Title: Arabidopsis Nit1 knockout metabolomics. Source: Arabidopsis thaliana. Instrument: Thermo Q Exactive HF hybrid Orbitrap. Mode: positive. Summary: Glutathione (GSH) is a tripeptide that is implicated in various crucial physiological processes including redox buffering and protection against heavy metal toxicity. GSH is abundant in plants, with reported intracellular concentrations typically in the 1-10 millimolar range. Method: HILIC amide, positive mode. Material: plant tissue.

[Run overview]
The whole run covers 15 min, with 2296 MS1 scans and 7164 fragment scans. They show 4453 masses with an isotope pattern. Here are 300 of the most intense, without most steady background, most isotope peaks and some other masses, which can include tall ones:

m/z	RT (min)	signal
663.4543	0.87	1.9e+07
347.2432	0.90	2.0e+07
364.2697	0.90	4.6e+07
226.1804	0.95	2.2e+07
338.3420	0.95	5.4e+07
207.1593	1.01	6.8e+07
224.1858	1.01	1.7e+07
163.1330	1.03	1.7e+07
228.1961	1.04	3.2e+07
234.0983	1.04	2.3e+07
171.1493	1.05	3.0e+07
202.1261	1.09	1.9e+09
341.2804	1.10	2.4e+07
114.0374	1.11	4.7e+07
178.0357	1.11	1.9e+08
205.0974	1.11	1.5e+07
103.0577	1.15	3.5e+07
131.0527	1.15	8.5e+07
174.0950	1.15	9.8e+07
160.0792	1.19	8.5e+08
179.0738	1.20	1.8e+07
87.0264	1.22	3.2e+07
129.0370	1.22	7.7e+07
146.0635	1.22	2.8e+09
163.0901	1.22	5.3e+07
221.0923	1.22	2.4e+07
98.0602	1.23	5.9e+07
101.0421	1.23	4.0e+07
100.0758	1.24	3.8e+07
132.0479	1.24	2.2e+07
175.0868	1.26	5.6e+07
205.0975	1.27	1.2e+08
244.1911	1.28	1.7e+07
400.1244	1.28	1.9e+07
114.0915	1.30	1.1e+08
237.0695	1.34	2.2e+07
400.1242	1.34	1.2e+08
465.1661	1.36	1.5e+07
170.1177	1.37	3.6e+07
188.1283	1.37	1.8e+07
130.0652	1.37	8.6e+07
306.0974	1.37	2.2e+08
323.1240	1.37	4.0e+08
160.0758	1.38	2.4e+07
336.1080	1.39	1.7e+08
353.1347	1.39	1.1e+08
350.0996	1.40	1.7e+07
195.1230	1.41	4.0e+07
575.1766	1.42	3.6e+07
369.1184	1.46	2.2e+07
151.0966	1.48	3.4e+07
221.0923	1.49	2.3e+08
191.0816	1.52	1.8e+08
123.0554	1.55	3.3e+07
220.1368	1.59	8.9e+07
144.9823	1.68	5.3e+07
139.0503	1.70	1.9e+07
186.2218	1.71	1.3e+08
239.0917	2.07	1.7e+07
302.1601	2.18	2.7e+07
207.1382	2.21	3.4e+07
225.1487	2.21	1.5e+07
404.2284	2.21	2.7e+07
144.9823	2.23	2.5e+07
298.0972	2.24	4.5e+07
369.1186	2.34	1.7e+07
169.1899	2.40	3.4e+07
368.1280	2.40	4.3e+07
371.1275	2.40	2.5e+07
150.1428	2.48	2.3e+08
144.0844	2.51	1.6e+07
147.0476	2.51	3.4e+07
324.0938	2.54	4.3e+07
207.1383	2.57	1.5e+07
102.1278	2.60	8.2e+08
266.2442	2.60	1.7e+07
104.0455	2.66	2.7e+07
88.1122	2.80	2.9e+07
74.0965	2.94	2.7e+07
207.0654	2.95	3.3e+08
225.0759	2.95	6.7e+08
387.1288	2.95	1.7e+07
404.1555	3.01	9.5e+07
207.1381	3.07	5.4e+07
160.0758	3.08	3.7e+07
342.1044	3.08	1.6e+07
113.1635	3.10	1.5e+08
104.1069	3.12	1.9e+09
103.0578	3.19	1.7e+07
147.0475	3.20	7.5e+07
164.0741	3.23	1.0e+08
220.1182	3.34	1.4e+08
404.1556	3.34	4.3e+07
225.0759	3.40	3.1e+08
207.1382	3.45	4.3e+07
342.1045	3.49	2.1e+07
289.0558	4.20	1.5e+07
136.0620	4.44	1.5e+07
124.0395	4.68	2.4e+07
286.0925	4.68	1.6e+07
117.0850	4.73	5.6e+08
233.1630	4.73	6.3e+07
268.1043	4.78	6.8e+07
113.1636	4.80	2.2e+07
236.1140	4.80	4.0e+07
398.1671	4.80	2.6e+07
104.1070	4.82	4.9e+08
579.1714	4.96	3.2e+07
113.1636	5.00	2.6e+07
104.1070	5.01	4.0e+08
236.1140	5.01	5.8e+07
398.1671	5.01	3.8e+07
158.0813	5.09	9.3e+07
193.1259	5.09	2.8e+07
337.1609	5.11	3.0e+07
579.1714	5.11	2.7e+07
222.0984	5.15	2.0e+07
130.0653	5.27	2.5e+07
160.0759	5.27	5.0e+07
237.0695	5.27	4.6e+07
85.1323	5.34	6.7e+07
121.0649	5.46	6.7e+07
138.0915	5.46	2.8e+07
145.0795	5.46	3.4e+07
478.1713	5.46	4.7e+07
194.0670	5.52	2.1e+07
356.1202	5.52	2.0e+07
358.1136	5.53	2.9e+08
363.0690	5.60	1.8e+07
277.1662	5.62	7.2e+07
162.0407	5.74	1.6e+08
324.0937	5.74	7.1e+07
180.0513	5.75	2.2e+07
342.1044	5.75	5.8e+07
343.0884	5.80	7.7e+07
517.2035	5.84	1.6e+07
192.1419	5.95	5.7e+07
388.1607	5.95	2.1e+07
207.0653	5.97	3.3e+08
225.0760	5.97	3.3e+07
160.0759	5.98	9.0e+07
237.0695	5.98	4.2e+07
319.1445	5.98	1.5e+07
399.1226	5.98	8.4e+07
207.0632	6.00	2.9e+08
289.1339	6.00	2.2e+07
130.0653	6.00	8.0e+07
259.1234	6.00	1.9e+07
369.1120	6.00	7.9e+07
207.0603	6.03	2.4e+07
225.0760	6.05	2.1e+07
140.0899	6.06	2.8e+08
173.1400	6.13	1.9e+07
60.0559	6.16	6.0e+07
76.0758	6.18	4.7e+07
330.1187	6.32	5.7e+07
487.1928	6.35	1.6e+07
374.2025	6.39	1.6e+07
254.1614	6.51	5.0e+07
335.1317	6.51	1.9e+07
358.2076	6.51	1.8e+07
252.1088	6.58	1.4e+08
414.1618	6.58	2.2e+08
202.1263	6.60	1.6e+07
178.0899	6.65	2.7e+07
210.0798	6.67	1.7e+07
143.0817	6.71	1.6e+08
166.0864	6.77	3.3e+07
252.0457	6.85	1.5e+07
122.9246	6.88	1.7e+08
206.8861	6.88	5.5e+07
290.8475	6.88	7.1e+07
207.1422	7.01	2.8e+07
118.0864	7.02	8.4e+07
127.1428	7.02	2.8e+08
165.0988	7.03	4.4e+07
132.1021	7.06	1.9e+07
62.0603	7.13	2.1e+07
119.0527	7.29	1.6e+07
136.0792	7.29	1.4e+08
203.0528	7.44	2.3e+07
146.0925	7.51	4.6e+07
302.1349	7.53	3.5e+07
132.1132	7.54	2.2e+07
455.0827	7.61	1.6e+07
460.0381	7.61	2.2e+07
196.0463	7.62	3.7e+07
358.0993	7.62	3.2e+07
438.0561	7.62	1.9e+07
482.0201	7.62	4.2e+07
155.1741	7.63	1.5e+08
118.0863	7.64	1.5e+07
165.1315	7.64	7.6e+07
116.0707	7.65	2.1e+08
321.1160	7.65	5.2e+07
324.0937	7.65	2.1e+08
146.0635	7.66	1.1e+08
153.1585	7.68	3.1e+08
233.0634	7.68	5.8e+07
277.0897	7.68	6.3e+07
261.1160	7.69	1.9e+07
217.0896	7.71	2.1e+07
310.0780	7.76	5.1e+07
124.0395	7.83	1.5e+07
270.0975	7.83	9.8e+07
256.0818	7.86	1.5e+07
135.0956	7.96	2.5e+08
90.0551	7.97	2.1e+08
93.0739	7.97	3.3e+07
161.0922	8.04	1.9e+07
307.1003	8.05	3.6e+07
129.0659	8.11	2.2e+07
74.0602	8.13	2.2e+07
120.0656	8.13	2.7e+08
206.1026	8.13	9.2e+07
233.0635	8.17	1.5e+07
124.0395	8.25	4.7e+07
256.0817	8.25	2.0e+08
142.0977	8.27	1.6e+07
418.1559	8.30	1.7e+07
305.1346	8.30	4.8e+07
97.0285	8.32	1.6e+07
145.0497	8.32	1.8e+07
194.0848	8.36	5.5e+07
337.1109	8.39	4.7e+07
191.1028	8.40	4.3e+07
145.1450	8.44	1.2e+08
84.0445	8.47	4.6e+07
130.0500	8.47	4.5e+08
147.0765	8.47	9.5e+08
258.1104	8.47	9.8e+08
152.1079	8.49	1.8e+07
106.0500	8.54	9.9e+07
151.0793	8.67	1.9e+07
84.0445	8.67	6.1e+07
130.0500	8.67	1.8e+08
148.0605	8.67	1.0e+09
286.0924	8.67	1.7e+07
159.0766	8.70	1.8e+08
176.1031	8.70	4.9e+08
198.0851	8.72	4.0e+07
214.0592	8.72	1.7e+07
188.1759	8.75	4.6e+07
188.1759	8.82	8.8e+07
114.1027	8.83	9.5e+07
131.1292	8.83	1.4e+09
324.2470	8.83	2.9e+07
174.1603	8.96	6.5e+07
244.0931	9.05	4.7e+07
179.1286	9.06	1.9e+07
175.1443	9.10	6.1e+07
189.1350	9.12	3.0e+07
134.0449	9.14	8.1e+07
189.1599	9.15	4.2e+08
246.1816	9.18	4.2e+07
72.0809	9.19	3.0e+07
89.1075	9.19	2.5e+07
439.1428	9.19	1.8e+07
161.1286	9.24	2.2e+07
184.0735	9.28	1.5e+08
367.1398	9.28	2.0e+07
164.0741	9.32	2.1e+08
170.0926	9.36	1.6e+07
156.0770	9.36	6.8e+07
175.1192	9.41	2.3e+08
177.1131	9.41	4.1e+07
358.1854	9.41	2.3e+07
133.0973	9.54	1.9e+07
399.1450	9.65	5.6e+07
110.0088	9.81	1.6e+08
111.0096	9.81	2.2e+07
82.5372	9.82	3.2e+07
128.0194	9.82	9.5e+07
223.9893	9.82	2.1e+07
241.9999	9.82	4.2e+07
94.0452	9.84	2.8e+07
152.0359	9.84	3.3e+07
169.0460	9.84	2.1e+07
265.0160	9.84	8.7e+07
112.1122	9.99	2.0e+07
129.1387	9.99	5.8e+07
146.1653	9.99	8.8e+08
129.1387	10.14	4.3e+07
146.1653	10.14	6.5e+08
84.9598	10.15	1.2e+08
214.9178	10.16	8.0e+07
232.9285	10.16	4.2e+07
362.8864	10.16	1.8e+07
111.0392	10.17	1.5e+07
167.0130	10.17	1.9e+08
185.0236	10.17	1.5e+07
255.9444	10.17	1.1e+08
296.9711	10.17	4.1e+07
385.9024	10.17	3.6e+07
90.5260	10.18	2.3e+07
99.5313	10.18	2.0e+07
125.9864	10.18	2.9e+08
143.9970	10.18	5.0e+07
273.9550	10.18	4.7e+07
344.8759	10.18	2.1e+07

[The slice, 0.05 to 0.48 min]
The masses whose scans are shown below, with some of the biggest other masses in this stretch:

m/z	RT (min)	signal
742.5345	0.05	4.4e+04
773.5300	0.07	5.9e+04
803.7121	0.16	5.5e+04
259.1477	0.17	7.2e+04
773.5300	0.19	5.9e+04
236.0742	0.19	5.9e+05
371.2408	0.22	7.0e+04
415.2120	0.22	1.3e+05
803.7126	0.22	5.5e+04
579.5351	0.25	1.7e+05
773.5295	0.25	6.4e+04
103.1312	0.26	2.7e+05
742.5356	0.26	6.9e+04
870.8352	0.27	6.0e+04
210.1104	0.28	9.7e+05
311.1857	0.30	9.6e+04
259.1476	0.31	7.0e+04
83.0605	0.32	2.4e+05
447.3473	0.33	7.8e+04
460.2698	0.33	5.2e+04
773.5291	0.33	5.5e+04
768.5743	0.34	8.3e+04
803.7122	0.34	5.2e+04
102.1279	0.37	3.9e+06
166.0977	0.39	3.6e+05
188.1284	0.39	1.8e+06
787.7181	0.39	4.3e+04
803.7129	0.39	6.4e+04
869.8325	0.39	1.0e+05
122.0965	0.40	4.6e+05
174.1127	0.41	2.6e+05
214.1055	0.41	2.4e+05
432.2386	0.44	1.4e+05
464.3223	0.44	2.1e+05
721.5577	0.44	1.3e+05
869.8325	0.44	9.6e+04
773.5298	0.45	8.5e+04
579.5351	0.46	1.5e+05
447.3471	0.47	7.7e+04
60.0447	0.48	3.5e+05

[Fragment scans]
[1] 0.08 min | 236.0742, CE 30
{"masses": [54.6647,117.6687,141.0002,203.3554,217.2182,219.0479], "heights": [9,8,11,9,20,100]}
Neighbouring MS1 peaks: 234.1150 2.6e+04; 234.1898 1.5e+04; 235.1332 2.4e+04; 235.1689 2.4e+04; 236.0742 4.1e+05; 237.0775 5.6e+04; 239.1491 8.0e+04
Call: Fragments: 219.0479 C12H11O2S+, 141.0002 C6H5O2S+. Likely Diphenylsulfone, O=S(=O)(c1ccccc1)c1ccccc1 or a close isomer (C12H10O2S, [M+NH4]+).
Structure candidates for C12H10O2S [M+NH4]+, most likely first:
- Diphenylsulfone, O=S(=O)(c1ccccc1)c1ccccc1, p=0.45
- something else, p=0.55

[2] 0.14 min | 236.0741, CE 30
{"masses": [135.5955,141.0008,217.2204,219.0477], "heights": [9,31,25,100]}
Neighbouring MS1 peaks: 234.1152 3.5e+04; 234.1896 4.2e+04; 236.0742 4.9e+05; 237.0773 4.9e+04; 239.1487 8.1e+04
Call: Peaks explained: 219.0477 C12H11O2S+, 141.0008 C6H5O2S+. Tentative composition C12H14NO2S+.

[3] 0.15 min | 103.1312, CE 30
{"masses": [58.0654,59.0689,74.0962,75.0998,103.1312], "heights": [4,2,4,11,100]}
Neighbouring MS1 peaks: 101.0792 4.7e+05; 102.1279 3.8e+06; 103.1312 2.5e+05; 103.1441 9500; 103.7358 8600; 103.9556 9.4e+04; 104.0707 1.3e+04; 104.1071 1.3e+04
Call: Composition C6H16N+; not identified further. What was isolated is the M+1 isotope of that ion.

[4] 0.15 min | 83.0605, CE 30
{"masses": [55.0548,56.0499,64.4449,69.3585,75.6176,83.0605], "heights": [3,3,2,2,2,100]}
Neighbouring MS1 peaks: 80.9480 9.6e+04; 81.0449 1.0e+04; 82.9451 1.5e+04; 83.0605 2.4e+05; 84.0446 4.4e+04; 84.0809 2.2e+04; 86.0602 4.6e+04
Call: Ion C4H7N2+, likely [M+H]+ of C4H6N2; structure open.

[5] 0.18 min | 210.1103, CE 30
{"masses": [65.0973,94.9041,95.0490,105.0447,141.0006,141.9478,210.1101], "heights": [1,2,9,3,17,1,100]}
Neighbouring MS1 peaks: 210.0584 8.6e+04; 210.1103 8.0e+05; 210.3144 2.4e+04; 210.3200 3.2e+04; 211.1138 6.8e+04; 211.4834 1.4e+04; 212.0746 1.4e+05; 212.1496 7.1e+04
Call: Composition C9H17NNaO3+; not identified further. Another ion of the same compound would help confirm this.

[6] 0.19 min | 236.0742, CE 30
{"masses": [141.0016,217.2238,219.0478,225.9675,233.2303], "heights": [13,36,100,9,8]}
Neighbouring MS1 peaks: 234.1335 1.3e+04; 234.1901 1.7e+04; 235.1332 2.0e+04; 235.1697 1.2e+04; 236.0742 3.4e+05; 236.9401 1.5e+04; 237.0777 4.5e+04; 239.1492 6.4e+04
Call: Tentative composition C12H14NO2S+.

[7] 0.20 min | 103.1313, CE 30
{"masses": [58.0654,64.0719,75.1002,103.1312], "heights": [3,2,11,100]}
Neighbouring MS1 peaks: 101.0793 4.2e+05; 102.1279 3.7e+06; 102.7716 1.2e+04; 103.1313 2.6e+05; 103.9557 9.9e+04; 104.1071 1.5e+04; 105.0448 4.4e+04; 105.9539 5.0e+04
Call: Tentative composition C6H16N+. What was isolated is the M+1 isotope of that ion.

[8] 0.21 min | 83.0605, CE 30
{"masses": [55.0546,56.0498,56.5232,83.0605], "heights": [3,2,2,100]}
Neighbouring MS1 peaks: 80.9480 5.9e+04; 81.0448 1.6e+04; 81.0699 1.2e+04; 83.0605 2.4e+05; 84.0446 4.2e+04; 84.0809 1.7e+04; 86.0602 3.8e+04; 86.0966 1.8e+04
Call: Ion C4H7N2+, likely [M+H]+ of C4H6N2; structure open.

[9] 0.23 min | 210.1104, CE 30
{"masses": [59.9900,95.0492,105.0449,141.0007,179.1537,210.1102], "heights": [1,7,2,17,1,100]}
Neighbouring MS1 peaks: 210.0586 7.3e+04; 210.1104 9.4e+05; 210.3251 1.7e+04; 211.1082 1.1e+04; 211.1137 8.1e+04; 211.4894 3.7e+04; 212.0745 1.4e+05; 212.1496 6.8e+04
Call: Composition C9H17NNaO3+; not identified further. Another ion of the same compound would help confirm this.

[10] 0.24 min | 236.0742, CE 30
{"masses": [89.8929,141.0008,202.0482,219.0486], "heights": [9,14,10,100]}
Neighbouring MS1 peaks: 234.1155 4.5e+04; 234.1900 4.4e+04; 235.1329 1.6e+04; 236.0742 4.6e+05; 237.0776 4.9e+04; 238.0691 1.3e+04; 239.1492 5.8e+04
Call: Peaks explained: 219.0486 C12H11O2S+, 141.0008 C6H5O2S+. Composition C12H14NO2S+; not identified further.

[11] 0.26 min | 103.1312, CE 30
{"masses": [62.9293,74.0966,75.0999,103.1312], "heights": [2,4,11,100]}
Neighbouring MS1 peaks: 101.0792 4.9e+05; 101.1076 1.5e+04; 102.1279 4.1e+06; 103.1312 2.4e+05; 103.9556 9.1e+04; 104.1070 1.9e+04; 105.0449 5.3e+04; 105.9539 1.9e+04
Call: Composition C6H16N+; not identified further. What was isolated is the M+1 isotope of that ion.

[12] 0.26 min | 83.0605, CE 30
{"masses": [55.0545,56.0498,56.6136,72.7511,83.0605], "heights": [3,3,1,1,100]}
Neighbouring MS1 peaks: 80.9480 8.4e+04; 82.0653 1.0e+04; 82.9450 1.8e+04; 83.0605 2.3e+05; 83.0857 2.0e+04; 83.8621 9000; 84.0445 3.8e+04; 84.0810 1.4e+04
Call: Ion C4H7N2+, likely [M+H]+ of C4H6N2; structure open.

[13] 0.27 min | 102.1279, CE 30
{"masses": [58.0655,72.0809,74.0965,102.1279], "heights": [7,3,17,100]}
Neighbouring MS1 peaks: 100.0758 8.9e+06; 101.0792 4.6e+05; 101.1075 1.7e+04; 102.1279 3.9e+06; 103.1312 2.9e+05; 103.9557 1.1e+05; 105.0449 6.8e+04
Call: Fragments: 74.0965 C4H12N+, 72.0809 C4H10N+, 58.0655 C3H8N+. Ion C6H16N+, likely [M+H]+ of C6H15N; structure open. Likely class: Organonitrogen compounds.
Structure candidates for C6H15N [M+H]+, most likely first:
- Triethylamine, CCN(CC)CC, p=0.45
- something else, p=0.55

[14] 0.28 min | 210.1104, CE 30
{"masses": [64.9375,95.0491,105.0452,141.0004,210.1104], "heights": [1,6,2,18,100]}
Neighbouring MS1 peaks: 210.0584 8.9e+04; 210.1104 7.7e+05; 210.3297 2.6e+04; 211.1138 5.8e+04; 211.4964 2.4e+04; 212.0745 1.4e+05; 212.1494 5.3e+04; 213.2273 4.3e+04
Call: Composition C9H17NNaO3+; not identified further. Another ion of the same compound would help confirm this.

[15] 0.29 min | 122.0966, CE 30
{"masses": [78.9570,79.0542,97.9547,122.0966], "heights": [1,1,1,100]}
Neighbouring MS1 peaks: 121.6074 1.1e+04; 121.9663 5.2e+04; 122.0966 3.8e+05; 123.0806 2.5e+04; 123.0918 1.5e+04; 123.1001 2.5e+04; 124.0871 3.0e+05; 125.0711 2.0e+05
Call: Composition C8H12N+; not identified further.

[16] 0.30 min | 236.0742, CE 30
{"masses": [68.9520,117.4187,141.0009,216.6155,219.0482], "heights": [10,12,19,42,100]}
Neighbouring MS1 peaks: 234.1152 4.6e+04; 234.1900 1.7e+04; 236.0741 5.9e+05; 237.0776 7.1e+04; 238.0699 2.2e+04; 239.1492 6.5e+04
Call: Composition C12H14NO2S+; not identified further.

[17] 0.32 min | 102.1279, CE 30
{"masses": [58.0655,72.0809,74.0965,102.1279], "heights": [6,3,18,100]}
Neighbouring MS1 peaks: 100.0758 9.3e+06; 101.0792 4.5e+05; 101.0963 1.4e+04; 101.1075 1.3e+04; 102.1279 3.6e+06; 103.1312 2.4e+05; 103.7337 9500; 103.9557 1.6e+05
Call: Ion C6H16N+, likely [M+H]+ of C6H15N; structure open. Likely class: Organonitrogen compounds.
Structure candidates for C6H15N [M+H]+, most likely first:
- Triethylamine, CCN(CC)CC, p=0.45
- something else, p=0.55

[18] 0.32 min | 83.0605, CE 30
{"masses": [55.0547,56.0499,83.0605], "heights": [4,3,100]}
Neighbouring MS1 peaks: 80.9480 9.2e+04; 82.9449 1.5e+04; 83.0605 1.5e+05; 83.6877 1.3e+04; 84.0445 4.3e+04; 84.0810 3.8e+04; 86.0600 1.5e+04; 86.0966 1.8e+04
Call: Ion C4H7N2+, likely [M+H]+ of C4H6N2; structure open.

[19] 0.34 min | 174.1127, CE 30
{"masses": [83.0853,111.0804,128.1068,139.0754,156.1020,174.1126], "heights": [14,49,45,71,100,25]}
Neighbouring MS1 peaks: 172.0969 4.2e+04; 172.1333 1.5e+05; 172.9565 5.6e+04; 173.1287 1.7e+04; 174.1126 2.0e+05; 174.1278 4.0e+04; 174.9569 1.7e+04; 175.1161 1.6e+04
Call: Fragment formulas: 156.1020 C8H14NO2+, 139.0754 C8H11O2+, 128.1068 C7H14NO+, 111.0804 C7H11O+. Ion C8H16NO3+, likely [M+H]+ of C8H15NO3; structure open.

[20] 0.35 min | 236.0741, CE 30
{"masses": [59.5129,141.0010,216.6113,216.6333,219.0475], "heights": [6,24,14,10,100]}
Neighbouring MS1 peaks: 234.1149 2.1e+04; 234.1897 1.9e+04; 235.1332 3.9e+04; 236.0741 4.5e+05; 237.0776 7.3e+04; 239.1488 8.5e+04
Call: C12H10O2S, seen as [M+NH4]+; assigned to Diphenylsulfone, O=S(=O)(c1ccccc1)c1ccccc1. Likely class: Benzene and substituted derivatives.
Structure candidates for C12H10O2S [M+NH4]+, most likely first:
- Diphenylsulfone, O=S(=O)(c1ccccc1)c1ccccc1, p=0.95
- something else, p=0.05

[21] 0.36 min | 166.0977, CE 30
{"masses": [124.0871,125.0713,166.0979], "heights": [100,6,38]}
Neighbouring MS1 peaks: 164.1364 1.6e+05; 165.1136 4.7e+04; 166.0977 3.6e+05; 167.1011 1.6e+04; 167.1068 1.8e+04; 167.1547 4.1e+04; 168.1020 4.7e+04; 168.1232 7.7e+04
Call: Ion C8H12N3O+, likely [M+H]+ of C8H11N3O; structure open.

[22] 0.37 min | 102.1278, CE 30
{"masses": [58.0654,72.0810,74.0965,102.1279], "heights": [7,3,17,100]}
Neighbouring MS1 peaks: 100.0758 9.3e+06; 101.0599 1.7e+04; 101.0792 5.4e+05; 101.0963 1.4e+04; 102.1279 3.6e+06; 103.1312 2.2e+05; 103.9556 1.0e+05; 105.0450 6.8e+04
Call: Ion C6H16N+, likely [M+H]+ of C6H15N; structure open.
Structure candidates for C6H15N [M+H]+, most likely first:
- Triethylamine, CCN(CC)CC, p=0.45
- something else, p=0.55

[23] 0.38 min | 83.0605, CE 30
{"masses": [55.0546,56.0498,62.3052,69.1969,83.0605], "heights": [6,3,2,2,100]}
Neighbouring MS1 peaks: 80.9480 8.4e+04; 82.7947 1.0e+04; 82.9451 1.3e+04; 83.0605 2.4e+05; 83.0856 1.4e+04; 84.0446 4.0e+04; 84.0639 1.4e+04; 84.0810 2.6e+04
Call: Ion C4H7N2+, likely [M+H]+ of C4H6N2; structure open.

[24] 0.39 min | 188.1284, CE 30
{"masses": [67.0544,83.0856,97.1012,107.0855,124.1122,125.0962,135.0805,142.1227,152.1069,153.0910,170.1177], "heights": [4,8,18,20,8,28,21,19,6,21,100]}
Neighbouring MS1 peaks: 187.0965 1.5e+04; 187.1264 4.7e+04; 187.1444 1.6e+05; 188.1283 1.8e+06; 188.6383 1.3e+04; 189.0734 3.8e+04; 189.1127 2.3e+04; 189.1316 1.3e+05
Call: Assigned product ions: 170.1177 C9H16NO2+, 153.0910 C9H13O2+, 135.0805 C9H11O+, 125.0962 C8H13O+. Level 3: related to the [M+H]+ ion of Azelaic acid, O=C(O)CCCCCCCC(=O)O, with +HN -O (-0.9840 Da). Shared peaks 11, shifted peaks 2. Likely C9H17NO3, observed as [M+H]+. Suggests O replaced by NH (such as acid to amide). The formula is firmer than the structure.

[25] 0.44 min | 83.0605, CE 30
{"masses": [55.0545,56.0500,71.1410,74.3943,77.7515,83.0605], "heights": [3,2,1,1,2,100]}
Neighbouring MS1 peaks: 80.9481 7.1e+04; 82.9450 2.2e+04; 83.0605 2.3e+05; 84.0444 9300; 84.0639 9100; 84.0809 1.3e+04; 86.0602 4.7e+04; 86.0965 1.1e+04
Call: Ion C4H7N2+, likely [M+H]+ of C4H6N2; structure open.

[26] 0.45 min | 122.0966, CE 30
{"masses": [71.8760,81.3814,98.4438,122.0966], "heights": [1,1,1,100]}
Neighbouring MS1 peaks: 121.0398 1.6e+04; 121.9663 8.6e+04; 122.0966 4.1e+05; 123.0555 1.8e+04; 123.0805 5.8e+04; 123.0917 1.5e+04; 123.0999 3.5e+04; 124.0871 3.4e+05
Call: Composition C8H12N+; not identified further. This scan alone may not settle the call.

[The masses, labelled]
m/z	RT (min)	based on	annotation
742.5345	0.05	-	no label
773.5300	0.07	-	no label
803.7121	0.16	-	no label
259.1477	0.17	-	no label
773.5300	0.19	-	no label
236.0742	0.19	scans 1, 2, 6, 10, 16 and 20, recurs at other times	likely Diphenylsulfone or an isomer, C12H10O2S [M+NH4]+, usually a lab contaminant (perhaps background, or a peak's tail)
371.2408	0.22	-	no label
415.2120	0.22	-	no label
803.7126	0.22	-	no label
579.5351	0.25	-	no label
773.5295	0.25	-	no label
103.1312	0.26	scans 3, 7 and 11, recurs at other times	perhaps an isotope peak of C6H16N+ (perhaps background, or a peak's tail)
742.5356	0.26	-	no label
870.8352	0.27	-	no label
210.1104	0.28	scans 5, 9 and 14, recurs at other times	probably C9H17NNaO3+ (perhaps background, or a peak's tail)
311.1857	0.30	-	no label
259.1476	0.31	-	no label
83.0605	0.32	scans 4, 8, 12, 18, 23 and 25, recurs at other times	probably C4H6N2 [M+H]+ (perhaps background, or a peak's tail)
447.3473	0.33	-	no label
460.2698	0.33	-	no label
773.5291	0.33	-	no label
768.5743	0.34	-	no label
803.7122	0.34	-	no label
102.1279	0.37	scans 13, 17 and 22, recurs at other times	probably C6H15N [M+H]+ (perhaps background, or a peak's tail)
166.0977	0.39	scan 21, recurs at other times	probably C8H11N3O [M+H]+ (perhaps background, or a peak's tail)
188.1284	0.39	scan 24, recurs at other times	probably C9H17NO3 [M+H]+ (perhaps background, or a peak's tail)
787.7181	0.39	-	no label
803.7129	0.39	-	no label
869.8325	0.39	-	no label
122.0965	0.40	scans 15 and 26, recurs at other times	probably C8H12N+ (perhaps background, or a peak's tail)
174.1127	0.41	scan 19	probably C8H15NO3 [M+H]+
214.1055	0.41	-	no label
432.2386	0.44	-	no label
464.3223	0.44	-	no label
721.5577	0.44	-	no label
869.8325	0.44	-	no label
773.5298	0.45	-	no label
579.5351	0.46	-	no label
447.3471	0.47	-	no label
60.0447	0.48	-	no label